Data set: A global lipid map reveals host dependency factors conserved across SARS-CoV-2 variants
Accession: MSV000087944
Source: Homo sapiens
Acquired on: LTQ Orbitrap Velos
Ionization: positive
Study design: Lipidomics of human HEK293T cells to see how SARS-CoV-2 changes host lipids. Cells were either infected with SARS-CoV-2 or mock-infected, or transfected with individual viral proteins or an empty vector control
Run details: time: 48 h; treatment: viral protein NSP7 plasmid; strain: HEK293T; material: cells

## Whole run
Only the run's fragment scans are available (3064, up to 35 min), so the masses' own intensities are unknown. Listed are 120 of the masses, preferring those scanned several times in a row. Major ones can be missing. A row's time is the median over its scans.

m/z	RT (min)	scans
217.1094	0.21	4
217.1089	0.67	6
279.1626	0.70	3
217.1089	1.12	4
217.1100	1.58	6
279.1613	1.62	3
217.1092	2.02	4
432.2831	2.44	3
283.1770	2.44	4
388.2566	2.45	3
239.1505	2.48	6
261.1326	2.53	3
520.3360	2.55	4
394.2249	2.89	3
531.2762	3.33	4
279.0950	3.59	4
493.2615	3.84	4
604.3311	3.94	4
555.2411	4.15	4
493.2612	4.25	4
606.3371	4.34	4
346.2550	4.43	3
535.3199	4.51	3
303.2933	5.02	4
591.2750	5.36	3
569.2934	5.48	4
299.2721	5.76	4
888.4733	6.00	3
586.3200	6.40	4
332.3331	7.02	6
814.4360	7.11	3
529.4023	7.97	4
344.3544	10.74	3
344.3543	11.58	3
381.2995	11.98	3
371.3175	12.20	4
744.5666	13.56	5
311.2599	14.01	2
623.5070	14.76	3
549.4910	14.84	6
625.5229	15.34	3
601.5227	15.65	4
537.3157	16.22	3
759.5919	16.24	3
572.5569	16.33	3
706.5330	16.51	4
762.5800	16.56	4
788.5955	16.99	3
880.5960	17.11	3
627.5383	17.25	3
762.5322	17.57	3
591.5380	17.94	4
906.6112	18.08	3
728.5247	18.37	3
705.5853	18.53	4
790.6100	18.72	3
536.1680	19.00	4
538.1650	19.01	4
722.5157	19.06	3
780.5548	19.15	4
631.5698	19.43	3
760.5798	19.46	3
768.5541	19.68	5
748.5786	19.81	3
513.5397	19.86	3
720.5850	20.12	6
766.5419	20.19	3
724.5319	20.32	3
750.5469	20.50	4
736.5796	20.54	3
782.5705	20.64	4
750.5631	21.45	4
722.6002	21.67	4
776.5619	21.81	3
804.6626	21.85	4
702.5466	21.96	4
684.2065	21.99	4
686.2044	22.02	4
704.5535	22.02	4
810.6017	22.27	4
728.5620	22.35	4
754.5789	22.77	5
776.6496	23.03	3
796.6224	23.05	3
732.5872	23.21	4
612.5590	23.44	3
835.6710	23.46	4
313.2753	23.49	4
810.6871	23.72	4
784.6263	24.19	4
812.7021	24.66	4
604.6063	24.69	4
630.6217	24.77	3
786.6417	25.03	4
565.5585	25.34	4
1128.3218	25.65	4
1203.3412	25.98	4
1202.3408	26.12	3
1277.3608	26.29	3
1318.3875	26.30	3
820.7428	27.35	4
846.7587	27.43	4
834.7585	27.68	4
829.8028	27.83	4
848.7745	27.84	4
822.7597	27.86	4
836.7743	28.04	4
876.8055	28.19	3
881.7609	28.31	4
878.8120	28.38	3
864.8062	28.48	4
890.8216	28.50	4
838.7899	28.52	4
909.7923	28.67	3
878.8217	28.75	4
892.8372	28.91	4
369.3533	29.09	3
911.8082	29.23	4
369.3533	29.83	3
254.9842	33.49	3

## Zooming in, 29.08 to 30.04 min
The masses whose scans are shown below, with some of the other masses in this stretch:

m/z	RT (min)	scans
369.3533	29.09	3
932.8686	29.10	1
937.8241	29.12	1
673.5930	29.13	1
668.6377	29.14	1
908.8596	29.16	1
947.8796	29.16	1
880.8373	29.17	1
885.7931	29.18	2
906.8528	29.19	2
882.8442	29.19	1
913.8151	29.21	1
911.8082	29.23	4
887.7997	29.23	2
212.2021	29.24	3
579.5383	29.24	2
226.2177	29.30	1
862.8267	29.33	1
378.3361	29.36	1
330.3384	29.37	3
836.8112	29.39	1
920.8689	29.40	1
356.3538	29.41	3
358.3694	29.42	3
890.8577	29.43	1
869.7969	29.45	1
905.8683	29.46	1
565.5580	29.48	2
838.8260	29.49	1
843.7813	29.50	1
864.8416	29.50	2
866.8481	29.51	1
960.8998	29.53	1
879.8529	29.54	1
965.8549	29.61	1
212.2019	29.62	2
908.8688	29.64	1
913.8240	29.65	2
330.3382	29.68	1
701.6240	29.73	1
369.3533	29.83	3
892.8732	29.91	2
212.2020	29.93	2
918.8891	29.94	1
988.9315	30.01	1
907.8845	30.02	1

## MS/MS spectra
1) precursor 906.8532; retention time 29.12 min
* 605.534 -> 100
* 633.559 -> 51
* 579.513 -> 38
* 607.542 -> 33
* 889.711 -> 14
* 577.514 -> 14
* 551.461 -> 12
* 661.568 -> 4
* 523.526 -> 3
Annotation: Tentative composition C57H112NO6+. Much of the strong signal is not assigned to this ion.

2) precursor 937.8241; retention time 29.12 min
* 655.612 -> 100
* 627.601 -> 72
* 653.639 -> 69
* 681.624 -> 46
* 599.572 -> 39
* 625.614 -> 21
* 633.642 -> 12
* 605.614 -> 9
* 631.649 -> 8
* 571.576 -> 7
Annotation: Composition C59H110NaO6+; not identified further. This scan alone may not settle the call.

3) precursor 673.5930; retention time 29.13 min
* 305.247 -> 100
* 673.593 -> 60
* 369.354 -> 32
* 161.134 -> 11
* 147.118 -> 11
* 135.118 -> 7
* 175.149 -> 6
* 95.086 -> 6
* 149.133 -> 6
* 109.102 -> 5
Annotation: Ion C45H78NaO2+, likely [M+Na]+ of C45H78O2; structure open.
Peak assignments: 673.593 C45H78NaO2+ (precursor); 369.354 C27H45+; 305.247 C18H34NaO2+; 175.149 C13H19+; 161.134 C12H17+; 149.133 C11H17+; 147.118 C11H15+; 135.118 C10H15+; 109.102 C8H13+; 95.086 C7H11+

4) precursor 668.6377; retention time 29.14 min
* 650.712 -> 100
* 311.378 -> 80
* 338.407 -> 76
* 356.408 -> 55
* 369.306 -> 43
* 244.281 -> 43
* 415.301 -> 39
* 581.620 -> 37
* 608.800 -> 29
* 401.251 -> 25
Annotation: Appears at about the same time as scan 3, and the two masses fit one molecule, C45H78O2, as [M+Na]+ there and [M+NH4]+ here. That would make the ion C45H82NO2+.

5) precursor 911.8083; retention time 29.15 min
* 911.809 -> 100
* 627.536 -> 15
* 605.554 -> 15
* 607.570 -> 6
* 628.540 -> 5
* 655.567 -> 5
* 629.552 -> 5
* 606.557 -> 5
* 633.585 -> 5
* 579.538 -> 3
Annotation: Ion C57H108NaO6+, likely [M+Na]+ of C57H108O6; structure open.
Peak assignments: 911.809 C57H108NaO6+ (precursor); 655.567 C41H76NaO4+; 627.536 C39H72NaO4+; 579.538 C37H71O4+

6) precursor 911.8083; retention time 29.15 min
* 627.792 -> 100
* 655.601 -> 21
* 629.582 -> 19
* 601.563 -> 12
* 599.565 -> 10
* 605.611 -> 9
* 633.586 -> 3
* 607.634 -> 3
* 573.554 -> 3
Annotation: Composition C57H108NaO6+; not identified further. This scan alone may not settle the call.

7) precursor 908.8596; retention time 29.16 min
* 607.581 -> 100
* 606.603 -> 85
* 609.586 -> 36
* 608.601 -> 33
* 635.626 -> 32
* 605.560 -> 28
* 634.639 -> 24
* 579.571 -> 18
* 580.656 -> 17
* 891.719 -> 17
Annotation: Composition C57H112NO6+; not identified further. The selected precursor is its M+2 isotope peak.

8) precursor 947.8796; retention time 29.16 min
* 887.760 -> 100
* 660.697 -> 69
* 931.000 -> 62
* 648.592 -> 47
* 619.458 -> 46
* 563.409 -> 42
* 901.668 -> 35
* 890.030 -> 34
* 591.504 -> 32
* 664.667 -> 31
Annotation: Tentative composition C59H115N2O6+. This ion alone may not settle the call.

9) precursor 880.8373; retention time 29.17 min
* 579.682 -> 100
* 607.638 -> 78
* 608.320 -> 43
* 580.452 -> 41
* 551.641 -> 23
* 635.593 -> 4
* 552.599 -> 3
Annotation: Tentative composition C55H110NO6+.

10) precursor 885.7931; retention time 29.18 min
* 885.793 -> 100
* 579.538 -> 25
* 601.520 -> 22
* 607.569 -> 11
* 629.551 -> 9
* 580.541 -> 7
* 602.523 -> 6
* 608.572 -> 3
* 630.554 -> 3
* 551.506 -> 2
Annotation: Ion C55H106NaO6+, likely [M+Na]+ of C55H106O6; structure open.
Peak assignments: 885.793 C55H106NaO6+ (precursor); 629.551 C39H74NaO4+; 601.520 C37H70NaO4+

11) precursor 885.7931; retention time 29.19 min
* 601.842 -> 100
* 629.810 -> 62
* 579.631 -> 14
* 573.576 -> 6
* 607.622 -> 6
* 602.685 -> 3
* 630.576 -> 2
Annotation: Composition C55H106NaO6+; not identified further. This scan alone may not settle the call. Much of the strong signal is not assigned to this ion.

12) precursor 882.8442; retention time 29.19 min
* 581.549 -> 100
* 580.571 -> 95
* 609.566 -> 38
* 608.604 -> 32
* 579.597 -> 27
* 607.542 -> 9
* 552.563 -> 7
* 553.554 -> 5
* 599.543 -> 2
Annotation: Tentative composition C55H110NO6+. The selected precursor is its M+2 isotope peak.

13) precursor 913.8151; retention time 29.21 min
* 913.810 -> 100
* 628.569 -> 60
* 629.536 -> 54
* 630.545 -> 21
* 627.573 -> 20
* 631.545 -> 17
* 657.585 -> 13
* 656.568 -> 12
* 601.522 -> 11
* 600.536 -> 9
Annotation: Tentative composition C57H108NaO6+.

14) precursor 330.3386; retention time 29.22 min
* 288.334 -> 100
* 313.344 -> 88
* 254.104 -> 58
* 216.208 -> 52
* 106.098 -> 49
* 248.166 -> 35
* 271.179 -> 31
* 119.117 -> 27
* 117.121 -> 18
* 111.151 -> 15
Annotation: Tentative composition C20H44NO2+. Much of the strong signal is not assigned to this ion.

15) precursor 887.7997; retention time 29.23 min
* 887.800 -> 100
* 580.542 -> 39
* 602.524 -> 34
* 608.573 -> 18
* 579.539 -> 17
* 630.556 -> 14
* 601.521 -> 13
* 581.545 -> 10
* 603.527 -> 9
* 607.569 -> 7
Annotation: Composition C55H106NaO6+; not identified further. The selected precursor is its M+2 isotope peak.

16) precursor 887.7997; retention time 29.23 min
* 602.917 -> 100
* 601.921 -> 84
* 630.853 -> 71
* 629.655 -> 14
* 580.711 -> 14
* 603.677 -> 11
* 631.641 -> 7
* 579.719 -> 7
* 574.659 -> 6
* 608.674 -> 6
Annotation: Composition C55H106NaO6+; not identified further. The selected precursor is its M+2 isotope peak.

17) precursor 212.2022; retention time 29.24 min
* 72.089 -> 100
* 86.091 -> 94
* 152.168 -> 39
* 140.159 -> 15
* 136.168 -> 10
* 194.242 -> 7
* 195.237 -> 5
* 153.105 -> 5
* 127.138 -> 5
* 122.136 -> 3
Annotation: Tentative composition C13H26NO+. Much of the strong signal is not assigned to this ion.

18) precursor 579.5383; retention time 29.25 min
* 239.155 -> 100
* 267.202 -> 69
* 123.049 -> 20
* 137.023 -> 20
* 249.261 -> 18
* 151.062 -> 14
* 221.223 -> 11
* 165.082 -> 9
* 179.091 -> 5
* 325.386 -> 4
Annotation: Composition C37H71O4+; not identified further. This scan alone may not settle the call. Much of the strong signal is not assigned to this ion.

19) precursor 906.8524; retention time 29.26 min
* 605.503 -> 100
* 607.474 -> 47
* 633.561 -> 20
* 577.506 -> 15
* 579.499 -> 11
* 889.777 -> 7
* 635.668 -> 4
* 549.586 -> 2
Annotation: Comes out with scan 5, and the two masses fit one molecule, C57H108O6, as [M+Na]+ there and [M+NH4]+ here. The ion is then C57H112NO6+.

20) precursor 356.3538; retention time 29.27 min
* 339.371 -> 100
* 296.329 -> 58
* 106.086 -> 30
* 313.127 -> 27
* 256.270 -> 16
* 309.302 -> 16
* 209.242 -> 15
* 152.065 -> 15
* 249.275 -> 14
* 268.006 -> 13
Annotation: Tentative composition C22H46NO2+. Much of the strong signal is not assigned to this ion.

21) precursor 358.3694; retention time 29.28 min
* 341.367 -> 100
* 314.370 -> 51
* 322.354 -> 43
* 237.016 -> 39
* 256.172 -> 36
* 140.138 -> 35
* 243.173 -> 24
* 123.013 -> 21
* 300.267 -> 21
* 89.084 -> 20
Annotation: Composition C22H48NO2+; not identified further.

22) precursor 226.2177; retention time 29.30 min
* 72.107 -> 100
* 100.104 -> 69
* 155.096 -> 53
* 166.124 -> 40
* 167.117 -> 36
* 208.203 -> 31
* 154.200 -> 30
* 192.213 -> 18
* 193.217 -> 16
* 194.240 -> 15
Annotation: Tentative composition C14H28NO+. This scan alone may not settle the call. Much of the strong signal is not assigned to this ion.

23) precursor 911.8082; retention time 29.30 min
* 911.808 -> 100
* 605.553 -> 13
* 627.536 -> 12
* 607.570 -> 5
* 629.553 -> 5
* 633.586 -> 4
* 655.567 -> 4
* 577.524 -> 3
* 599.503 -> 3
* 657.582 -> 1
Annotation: Ion C57H108NaO6+, likely [M+Na]+ of C57H108O6; structure open.
Peak assignments: 911.808 C57H108NaO6+ (precursor); 657.582 C41H78NaO4+; 655.567 C41H76NaO4+; 633.586 C41H77O4+; 627.536 C39H72NaO4+; 607.570 C39H75O4+; 599.503 C37H68NaO4+; 577.524 C37H69O4+

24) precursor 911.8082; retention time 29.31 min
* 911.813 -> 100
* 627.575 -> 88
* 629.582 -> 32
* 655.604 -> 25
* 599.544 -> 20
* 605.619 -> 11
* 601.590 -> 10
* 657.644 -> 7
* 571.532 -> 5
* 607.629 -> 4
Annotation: Ion C57H108NaO6+, likely [M+Na]+ of C57H108O6; structure open. This scan alone may not settle the call.
Peak assignments: 911.813 C57H108NaO6+ (precursor); 657.644 C41H85O5+; 599.544 C40H71O3+; 571.532 C35H71O5+

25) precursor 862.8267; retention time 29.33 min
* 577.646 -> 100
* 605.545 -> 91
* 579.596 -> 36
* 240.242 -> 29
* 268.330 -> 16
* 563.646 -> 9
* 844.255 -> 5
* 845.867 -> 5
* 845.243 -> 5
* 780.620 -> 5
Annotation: Tentative composition C55H108NO5+. This scan alone may not settle the call.

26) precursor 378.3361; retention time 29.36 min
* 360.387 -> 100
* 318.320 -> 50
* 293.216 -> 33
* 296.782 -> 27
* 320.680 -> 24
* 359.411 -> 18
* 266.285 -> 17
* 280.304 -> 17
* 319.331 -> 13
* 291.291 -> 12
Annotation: Composition C22H45NNaO2+; not identified further. This ion alone may not settle the call. Much of the strong signal is not assigned to this ion.

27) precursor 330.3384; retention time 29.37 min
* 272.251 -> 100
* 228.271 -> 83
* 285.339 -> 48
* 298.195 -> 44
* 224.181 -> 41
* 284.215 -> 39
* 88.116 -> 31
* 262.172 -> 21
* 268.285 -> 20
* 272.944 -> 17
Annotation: Composition C20H44NO2+; not identified further. Much of the strong signal is not assigned to this ion.

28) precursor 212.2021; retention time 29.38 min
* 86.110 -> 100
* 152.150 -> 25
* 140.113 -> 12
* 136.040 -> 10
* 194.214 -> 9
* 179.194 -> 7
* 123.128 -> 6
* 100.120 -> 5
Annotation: Tentative composition C13H26NO+.

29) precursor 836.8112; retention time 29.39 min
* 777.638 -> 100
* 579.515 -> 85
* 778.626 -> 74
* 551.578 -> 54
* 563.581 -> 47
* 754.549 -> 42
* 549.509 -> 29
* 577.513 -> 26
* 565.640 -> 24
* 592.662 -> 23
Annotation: Tentative composition C53H106NO5+.

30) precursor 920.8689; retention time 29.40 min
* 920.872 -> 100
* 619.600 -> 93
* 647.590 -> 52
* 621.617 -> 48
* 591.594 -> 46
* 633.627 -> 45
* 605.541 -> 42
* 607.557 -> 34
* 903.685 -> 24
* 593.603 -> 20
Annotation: Tentative composition C58H114NO6+.

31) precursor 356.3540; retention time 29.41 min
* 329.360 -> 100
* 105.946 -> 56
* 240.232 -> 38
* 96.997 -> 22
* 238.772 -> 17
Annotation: Composition C22H46NO2+; not identified further. Much of the strong signal is not assigned to this ion.

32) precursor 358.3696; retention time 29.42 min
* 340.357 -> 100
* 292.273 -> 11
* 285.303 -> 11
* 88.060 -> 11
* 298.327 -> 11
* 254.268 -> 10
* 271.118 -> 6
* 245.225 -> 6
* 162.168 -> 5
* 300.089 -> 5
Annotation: Tentative composition C22H48NO2+.

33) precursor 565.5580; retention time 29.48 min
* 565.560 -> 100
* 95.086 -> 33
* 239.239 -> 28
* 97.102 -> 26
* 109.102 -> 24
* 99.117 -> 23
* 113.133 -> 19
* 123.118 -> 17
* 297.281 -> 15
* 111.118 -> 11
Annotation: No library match. Candidate ion formulas, none certain: C37H73O3+ 0.88. If right, neutral C37H72O3, [M+H]+. If C37H73O3+: fragments: 297.281 C19H37O2+, 239.239 C16H31O+, 123.118 C9H15+, 113.133 C8H17+, 111.118 C8H15+, 109.102 C8H13+, 99.117 C7H15+, 97.102 C7H13+, 95.086 C7H11+.

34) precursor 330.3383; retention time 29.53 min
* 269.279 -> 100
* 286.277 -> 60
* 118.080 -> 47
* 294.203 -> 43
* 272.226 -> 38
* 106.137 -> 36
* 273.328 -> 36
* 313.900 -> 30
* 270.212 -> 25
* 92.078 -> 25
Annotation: Tentative composition C20H44NO2+. Much of the strong signal is not assigned to this ion.

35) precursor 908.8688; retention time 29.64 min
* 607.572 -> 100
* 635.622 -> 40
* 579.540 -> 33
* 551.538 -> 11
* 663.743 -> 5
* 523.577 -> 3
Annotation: Composition C57H114NO6+; not identified further.
Peak assignments: 663.743 C46H95O+; 607.572 C39H75O4+; 579.540 C37H71O4+

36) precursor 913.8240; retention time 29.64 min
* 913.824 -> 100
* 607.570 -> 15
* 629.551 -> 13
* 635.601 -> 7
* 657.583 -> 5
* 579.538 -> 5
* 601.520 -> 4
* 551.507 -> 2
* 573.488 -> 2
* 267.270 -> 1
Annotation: Ion C57H110NaO6+, likely [M+Na]+ of C57H110O6; structure open.
Peak assignments: 913.824 C57H110NaO6+ (precursor); 657.583 C41H78NaO4+; 629.551 C39H74NaO4+; 601.520 C37H70NaO4+; 573.488 C35H66NaO4+; 267.270 C18H35O+

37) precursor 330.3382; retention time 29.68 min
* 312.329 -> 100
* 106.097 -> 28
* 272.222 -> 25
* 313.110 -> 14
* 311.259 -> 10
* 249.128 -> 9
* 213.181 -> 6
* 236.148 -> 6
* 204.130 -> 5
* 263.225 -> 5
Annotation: Composition C20H44NO2+; not identified further.
Peak assignments: 312.329 C20H42NO+ (loss of H2O)

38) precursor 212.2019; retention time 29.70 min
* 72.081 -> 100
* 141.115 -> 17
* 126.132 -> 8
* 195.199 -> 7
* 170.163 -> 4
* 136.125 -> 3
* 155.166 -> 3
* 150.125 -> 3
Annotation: Composition C13H26NO+; not identified further.
Peak assignments: 72.081 C4H10N+

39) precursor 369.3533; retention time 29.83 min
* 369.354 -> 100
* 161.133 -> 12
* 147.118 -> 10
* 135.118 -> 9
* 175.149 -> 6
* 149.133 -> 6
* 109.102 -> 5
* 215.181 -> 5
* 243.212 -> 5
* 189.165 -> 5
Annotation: Composition C27H45+; not identified further.
Peak assignments: 369.354 C27H45+ (precursor); 243.212 C18H27+; 215.181 C16H23+; 189.165 C14H21+; 175.149 C13H19+; 161.133 C12H17+; 149.133 C11H17+; 147.118 C11H15+; 135.118 C10H15+; 109.102 C8H13+

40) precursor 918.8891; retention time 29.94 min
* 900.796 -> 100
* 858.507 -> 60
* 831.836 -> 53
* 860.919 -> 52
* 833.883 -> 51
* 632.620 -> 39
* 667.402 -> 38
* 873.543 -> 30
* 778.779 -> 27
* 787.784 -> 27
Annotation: Tentative composition C59H116NO5+. This scan alone may not settle the call.

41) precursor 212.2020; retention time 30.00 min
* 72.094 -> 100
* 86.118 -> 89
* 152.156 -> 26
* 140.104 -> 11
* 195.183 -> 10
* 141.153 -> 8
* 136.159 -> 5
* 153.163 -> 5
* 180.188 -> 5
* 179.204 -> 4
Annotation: Composition C13H26NO+; not identified further.

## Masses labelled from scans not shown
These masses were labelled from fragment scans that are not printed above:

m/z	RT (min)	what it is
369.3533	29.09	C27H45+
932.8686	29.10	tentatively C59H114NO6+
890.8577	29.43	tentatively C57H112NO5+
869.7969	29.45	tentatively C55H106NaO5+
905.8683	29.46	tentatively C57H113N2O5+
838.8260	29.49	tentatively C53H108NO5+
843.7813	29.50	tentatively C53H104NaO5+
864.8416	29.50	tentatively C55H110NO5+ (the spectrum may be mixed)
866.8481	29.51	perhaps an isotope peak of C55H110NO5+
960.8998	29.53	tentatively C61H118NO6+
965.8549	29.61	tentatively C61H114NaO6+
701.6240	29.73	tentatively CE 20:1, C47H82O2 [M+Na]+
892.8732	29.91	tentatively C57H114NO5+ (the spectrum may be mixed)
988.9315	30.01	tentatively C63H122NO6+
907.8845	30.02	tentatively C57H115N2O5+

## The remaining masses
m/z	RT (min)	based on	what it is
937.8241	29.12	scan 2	probably C59H110NaO6+
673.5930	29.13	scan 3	probably C45H78O2 [M+Na]+
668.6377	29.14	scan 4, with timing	probably [M+NH4]+ of the molecule that gives 673.5930 (C45H78O2)
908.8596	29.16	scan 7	perhaps an isotope peak of C57H112NO6+
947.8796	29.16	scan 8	tentatively C59H115N2O6+
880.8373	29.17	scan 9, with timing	probably [M+NH4]+ of the molecule that gives 885.7931 (C55H106O6)
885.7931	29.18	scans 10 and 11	probably C55H106O6 [M+Na]+
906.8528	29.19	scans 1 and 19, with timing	probably [M+NH4]+ of the molecule that gives 911.8082 (C57H108O6)
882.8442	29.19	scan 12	perhaps an isotope peak of C55H110NO6+
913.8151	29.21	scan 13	perhaps an isotope peak of C57H108NaO6+
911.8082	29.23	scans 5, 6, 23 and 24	probably C57H108O6 [M+Na]+
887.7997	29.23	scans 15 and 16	perhaps an isotope peak of C55H106NaO6+
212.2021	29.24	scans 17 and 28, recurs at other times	tentatively C13H26NO+ (the spectrum may be mixed) (perhaps background, or a peak's tail)
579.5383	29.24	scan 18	probably C37H71O4+ (the spectrum may be mixed)
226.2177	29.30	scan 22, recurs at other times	tentatively C14H28NO+ (the spectrum may be mixed) (perhaps background, or a peak's tail)
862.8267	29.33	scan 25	tentatively C55H108NO5+
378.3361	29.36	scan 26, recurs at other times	probably C22H45NNaO2+ (the spectrum may be mixed) (perhaps background, or a peak's tail)
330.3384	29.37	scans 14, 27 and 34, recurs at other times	tentatively C20H44NO2+ (the spectrum may be mixed) (perhaps background, or a peak's tail)
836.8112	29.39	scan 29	tentatively C53H106NO5+
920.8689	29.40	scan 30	tentatively C58H114NO6+
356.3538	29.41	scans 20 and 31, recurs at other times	tentatively C22H46NO2+ (the spectrum may be mixed) (perhaps background, or a peak's tail)
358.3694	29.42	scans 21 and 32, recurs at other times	probably C22H48NO2+ (perhaps background, or a peak's tail)
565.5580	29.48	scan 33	unassigned
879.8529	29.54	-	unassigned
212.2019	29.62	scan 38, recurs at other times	C13H26NO+ (perhaps background, or a peak's tail)
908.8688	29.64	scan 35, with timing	probably [M+NH4]+ of the molecule that gives 913.8240 (C57H110O6)
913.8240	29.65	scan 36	probably C57H110O6 [M+Na]+
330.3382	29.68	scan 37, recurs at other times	C20H44NO2+ (perhaps background, or a peak's tail)
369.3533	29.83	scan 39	C27H45+
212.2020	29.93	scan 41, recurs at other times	C13H26NO+ (perhaps background, or a peak's tail)
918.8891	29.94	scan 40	tentatively C59H116NO5+

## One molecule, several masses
- At 29.13 min, 2 masses probably come from one molecule, C45H78O2: 673.5930 [M+Na]+ and 668.6377 [M+NH4]+.
- At 29.18 min, 2 masses probably come from one molecule, C55H106O6: 885.7931 [M+Na]+ and 880.8373 [M+NH4]+.
- At 29.23 min, 2 masses probably come from one molecule, C57H108O6: 911.8082 [M+Na]+ and 906.8528 [M+NH4]+.
- At 29.65 min, 2 masses probably come from one molecule, C57H110O6: 913.8240 [M+Na]+ and 908.8688 [M+NH4]+.